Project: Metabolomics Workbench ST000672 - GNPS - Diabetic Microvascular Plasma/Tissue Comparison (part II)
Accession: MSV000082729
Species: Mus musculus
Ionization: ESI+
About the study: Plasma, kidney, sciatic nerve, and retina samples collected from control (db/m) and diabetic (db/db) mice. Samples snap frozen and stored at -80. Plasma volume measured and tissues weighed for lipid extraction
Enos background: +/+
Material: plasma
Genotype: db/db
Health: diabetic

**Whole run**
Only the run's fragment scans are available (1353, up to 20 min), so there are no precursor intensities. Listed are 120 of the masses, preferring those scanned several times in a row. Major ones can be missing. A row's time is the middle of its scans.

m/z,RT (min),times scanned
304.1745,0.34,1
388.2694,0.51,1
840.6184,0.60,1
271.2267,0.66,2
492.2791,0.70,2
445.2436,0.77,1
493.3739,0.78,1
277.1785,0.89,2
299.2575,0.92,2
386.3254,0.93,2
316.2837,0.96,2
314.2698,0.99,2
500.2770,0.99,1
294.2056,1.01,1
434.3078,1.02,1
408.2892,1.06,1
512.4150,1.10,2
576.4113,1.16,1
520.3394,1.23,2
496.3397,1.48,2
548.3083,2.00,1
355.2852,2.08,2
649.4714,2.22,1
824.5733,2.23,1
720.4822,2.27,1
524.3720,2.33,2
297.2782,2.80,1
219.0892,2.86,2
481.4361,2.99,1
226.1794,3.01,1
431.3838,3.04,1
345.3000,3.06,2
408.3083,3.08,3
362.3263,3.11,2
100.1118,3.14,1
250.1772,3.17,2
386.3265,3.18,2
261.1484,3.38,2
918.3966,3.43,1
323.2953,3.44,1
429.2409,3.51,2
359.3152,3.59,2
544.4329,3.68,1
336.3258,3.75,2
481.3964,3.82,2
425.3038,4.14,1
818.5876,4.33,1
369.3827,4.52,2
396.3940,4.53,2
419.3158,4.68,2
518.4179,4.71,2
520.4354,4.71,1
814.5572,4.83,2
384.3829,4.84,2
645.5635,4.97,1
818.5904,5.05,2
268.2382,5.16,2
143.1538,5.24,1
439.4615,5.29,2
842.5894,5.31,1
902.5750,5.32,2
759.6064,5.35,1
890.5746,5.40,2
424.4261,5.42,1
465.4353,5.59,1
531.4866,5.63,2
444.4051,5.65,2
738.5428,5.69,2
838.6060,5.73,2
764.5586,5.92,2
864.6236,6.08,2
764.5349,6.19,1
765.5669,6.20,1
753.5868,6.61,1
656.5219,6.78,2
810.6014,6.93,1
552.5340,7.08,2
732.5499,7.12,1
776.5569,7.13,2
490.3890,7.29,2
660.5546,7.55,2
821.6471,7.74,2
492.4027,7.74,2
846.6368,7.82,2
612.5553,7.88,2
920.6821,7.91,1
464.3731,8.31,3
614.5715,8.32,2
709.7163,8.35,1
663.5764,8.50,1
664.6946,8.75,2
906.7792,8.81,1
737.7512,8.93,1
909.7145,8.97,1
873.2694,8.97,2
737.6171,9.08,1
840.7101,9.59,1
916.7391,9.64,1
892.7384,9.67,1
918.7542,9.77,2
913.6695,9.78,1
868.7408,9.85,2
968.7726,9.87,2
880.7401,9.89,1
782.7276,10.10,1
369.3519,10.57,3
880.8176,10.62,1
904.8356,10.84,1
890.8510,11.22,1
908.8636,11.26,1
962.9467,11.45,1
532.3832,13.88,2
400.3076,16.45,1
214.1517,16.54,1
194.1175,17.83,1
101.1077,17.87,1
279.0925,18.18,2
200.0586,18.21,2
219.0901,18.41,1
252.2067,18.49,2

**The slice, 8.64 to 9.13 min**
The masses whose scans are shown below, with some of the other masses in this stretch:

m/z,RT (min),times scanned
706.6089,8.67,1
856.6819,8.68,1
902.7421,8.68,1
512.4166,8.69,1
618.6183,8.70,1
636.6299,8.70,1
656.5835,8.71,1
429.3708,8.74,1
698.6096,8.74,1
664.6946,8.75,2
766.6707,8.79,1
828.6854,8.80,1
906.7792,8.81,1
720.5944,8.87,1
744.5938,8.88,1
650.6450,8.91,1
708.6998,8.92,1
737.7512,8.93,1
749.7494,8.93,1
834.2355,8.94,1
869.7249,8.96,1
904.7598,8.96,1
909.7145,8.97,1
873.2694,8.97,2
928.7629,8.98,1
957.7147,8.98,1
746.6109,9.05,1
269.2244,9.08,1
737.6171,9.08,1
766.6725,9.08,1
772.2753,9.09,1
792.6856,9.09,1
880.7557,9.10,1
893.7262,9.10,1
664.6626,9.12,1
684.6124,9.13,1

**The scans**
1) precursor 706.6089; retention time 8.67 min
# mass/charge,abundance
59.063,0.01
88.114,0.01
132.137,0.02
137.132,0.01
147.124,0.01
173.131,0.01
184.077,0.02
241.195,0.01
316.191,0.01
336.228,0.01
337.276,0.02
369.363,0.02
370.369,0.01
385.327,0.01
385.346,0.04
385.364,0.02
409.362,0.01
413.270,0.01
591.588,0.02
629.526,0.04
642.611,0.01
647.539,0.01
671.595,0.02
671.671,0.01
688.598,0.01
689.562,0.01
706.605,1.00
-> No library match. Formula: undetermined. Neutral losses: H2O to 688.598, C3H9N to 647.539. By mass alone: 147.124 C5H15N4O+, 137.132 C10H17+, 132.137 C7H18NO+.

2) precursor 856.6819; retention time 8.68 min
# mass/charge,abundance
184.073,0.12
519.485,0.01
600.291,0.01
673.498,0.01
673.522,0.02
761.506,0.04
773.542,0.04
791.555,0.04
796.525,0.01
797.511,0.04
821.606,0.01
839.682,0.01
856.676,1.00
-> Ion formula probably C49H95NO8P+.

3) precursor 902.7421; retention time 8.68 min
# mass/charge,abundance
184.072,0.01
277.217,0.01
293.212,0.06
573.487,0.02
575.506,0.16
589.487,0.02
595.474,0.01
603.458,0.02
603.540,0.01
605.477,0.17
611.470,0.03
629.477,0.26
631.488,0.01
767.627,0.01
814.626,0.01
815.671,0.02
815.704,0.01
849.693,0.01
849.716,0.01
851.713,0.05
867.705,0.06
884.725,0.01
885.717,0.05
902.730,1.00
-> Ion formula probably C55H100NO8+.
Assigned peaks:
m/z 293.212 C18H29O3+
m/z 573.487 C37H65O4+
m/z 575.506 C37H67O4+
m/z 589.487 C37H65O5+
m/z 605.477 C37H65O6+
m/z 629.477 C39H65O6+
m/z 867.705 C55H95O7+ (H2O + NH3 lost)
m/z 885.717 C55H97O8+ (NH3 lost)

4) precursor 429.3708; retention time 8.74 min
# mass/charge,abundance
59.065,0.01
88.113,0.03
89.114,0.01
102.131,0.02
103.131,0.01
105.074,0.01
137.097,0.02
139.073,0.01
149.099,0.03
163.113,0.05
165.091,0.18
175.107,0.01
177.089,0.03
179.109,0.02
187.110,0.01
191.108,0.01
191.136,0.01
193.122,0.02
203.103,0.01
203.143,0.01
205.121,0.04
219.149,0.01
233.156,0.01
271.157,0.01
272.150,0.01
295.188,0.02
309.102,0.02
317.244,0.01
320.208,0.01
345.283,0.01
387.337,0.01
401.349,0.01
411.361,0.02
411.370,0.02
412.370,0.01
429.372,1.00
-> Ion formula probably C29H49O2+. Confidence 0.64.
Assigned peaks:
m/z 137.097 C9H13O+
m/z 163.113 C11H15O+
m/z 165.091 C10H13O2+
m/z 193.122 C12H17O2+
m/z 411.361 C29H47O+ (H2O lost)
m/z 429.372 C29H49O2+ precursor

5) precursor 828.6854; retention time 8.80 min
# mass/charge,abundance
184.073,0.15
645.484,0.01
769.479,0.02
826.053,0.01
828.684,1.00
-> C48H95NO7P+; most likely C48H94NO7P as [M+H]+. No structure assigned. Confidence 0.83.
Assigned peaks:
m/z 184.073 C5H15NO4P+
m/z 645.484 C36H70O7P+ (C12H25N lost)
m/z 828.684 C48H95NO7P+ precursor

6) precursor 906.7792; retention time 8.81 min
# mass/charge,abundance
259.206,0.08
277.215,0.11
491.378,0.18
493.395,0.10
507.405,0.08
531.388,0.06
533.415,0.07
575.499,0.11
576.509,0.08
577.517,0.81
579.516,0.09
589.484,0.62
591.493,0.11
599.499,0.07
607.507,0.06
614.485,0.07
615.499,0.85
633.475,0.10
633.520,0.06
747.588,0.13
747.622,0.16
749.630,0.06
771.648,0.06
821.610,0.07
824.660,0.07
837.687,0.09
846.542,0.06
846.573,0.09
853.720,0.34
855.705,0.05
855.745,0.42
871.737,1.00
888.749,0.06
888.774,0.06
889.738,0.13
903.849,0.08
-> Ion formula probably C55H104NO8+.
Assigned peaks:
m/z 259.206 C18H27O+
m/z 491.378 C33H49NO2+•
m/z 507.405 C31H55O5+
m/z 531.388 C29H55O8+
m/z 577.517 C37H69O4+
m/z 589.484 C37H65O5+
m/z 749.630 C46H85O7+ (C9H19NO lost)
m/z 871.737 C55H99O7+ (H2O + NH3 lost)

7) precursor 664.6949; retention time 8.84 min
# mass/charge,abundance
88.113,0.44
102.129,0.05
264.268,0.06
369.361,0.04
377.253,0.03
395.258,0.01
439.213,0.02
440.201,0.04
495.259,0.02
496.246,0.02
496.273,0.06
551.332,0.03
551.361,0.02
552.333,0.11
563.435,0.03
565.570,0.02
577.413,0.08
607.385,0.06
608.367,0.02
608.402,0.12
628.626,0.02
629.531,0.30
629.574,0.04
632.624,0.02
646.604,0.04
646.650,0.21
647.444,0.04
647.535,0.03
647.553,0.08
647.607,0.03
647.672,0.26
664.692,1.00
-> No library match. Formula: undetermined. Neutral losses: NH3 to 647.672. By mass alone: 102.129 C6H16N+, 88.113 C5H14N+.

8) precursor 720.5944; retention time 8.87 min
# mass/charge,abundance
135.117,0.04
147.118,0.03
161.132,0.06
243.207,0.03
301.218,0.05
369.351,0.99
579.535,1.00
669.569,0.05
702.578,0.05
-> C47H78NO4+; most likely C47H74O4 as [M+NH4]+. No structure assigned. This scan alone may not settle the call. Confidence 0.74.
Structure candidates for C47H74O4 [M+NH4]+, most likely first:
CCCCCC(O)C=CC1C(=O)C=CC1CC=CCCCC(=O)OC1CCC2(C)C(=CCC3C2CCC2(C)C(C(C)CCCC(C)C)CCC32)C1: 43%
not listed: 57%
Assigned peaks:
m/z 161.132 C12H17+
m/z 301.218 C20H29O2+
m/z 369.351 C27H45+
m/z 579.535 C37H71O4+ (C10H7N lost)
m/z 702.578 C47H76NO3+ (H2O lost)

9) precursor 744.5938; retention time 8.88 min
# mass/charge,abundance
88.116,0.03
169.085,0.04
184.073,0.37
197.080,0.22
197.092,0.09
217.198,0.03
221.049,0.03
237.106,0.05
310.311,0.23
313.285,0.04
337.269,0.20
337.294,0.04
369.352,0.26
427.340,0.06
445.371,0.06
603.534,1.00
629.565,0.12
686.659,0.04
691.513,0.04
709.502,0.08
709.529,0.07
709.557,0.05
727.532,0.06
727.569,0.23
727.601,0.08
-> Ion formula probably C42H83NO7P+. This scan alone may not settle the call. Confidence 0.70.
Assigned peaks:
m/z 184.073 C5H15NO4P+
m/z 197.080 C10H13O4+
m/z 310.311 C20H40NO+
m/z 369.352 C27H45+
m/z 603.534 C39H71O4+
m/z 629.565 C38H78O4P+ (C4H5NO3 lost)
m/z 709.557 C42H78O6P+ (H2O + NH3 lost)
m/z 727.569 C42H80O7P+ (NH3 lost)

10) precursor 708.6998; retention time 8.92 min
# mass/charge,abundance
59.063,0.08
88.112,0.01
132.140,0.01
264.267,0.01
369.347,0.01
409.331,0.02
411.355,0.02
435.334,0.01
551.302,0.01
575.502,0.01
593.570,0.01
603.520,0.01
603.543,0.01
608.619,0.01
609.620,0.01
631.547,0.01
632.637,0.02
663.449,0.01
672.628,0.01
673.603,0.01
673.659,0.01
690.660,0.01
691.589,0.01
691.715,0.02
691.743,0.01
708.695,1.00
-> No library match. Formula: undetermined. By mass alone: 132.140 C7H18NO+, 88.112 C5H14N+.

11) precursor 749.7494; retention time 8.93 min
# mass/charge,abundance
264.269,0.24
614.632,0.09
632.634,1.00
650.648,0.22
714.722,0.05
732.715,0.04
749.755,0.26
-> Probably Cer 48:2;O2, C48H93NO3, as [M+NH4]+. Confidence 0.90.
Assigned peaks:
m/z 264.269 C18H34N+
m/z 632.634 C42H82NO2+ (C6H15NO lost)
m/z 650.648 C42H84NO3+ (C6H13N lost)
m/z 749.755 C48H97N2O3+ precursor

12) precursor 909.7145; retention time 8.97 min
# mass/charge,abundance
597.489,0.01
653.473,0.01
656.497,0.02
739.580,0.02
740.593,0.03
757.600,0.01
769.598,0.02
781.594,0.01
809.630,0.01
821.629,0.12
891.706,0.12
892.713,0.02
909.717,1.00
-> Ion formula probably C55H98NaO8+.
Assigned peaks:
m/z 653.473 C39H66NaO6+
m/z 656.497 C39H69NaO6+•
m/z 781.594 C47H82NaO7+ (C8H16O lost)
m/z 809.630 C49H86NaO7+ (C6H12O lost)
m/z 821.629 C50H86NaO7+ (C5H12O lost)
m/z 891.706 C55H96NaO7+ (H2O lost)
m/z 892.713 C55H97NaO7+•
m/z 909.717 C55H98NaO8+ precursor

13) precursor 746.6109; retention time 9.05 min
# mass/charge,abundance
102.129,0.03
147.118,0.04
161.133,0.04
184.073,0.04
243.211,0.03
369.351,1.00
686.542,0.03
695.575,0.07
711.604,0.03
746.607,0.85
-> Probably CE 22:6;O2, C49H76O4, as [M+NH4]+. Confidence 0.78.
Assigned peaks:
m/z 147.118 C11H15+
m/z 161.133 C12H17+
m/z 369.351 C27H45+
m/z 746.607 C49H80NO4+ precursor

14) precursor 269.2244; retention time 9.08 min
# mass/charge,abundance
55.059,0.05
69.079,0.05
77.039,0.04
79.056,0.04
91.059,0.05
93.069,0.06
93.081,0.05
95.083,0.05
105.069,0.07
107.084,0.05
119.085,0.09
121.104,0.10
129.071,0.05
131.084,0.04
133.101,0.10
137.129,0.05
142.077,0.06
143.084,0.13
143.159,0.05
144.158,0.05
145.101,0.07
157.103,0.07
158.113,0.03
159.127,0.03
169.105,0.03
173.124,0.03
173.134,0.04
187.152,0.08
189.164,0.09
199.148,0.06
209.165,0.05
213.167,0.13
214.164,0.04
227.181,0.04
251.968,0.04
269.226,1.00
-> The ion is C20H29+. This scan alone may not settle the call.

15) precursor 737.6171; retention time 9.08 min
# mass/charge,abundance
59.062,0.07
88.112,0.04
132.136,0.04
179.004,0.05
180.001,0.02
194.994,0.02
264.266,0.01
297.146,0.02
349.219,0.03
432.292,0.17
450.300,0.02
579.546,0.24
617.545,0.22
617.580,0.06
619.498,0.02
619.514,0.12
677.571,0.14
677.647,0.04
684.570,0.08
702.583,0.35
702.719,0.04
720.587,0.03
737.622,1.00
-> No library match. Formula: undetermined. Neutral losses: H2O + NH3 to 702.583. By mass alone: 88.112 C5H14N+, 59.062 C2H7N2+.

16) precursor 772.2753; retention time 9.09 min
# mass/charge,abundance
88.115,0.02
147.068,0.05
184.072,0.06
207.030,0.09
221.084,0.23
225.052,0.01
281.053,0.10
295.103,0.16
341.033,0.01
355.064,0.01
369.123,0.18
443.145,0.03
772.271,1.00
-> Reads as siloxane background ion. Confidence 0.95.

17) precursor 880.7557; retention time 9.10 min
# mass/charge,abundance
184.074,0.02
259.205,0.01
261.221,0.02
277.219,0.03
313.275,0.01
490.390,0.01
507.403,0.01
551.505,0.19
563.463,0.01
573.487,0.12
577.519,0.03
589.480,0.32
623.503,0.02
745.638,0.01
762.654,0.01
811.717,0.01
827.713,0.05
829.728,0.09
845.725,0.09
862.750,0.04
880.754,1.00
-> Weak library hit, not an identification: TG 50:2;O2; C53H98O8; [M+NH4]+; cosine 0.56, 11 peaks. Formula: undetermined. Neutral losses: H2O to 862.750.

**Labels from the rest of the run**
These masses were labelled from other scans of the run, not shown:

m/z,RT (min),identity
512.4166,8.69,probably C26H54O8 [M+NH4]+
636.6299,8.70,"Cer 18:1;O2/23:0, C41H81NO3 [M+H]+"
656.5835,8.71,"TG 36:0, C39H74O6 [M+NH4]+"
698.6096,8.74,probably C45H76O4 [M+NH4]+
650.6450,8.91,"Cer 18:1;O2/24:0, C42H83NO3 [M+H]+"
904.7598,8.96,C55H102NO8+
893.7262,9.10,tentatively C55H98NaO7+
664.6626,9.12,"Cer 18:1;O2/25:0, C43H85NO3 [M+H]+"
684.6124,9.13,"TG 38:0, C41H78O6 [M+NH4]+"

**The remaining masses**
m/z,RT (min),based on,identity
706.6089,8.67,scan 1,unknown
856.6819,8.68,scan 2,tentatively C49H95NO8P+
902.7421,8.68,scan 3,tentatively C55H100NO8+
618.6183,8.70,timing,probably [M+H-H2O]+ of the molecule that gives 636.6299 (Cer 18:1;O2/23:0)
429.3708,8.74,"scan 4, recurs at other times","tentatively C29H49O2+ (perhaps background, or a peak's tail)"
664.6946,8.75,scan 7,unknown
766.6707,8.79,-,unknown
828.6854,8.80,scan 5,probably C48H94NO7P [M+H]+
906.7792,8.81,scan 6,tentatively C55H104NO8+
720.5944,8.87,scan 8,probably C47H74O4 [M+NH4]+
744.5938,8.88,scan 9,tentatively C42H83NO7P+
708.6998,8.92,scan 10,unknown
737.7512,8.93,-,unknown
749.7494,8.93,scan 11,"likely Cer 48:2;O2, C48H93NO3 [M+NH4]+"
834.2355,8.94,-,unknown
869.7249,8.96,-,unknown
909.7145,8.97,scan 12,tentatively C55H98NaO8+
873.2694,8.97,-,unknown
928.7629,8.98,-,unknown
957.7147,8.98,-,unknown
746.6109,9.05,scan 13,"likely CE 22:6;O2, C49H76O4 [M+NH4]+"
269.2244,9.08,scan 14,probably C20H29+
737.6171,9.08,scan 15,unknown
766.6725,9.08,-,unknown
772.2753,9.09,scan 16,probably a siloxane background ion
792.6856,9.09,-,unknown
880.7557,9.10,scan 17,unknown

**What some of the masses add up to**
- At 8.70 min, 2 masses probably come from one molecule, Cer 18:1;O2/23:0 (C41H81NO3): 636.6299 [M+H]+ and 618.6183 [M+H-H2O]+.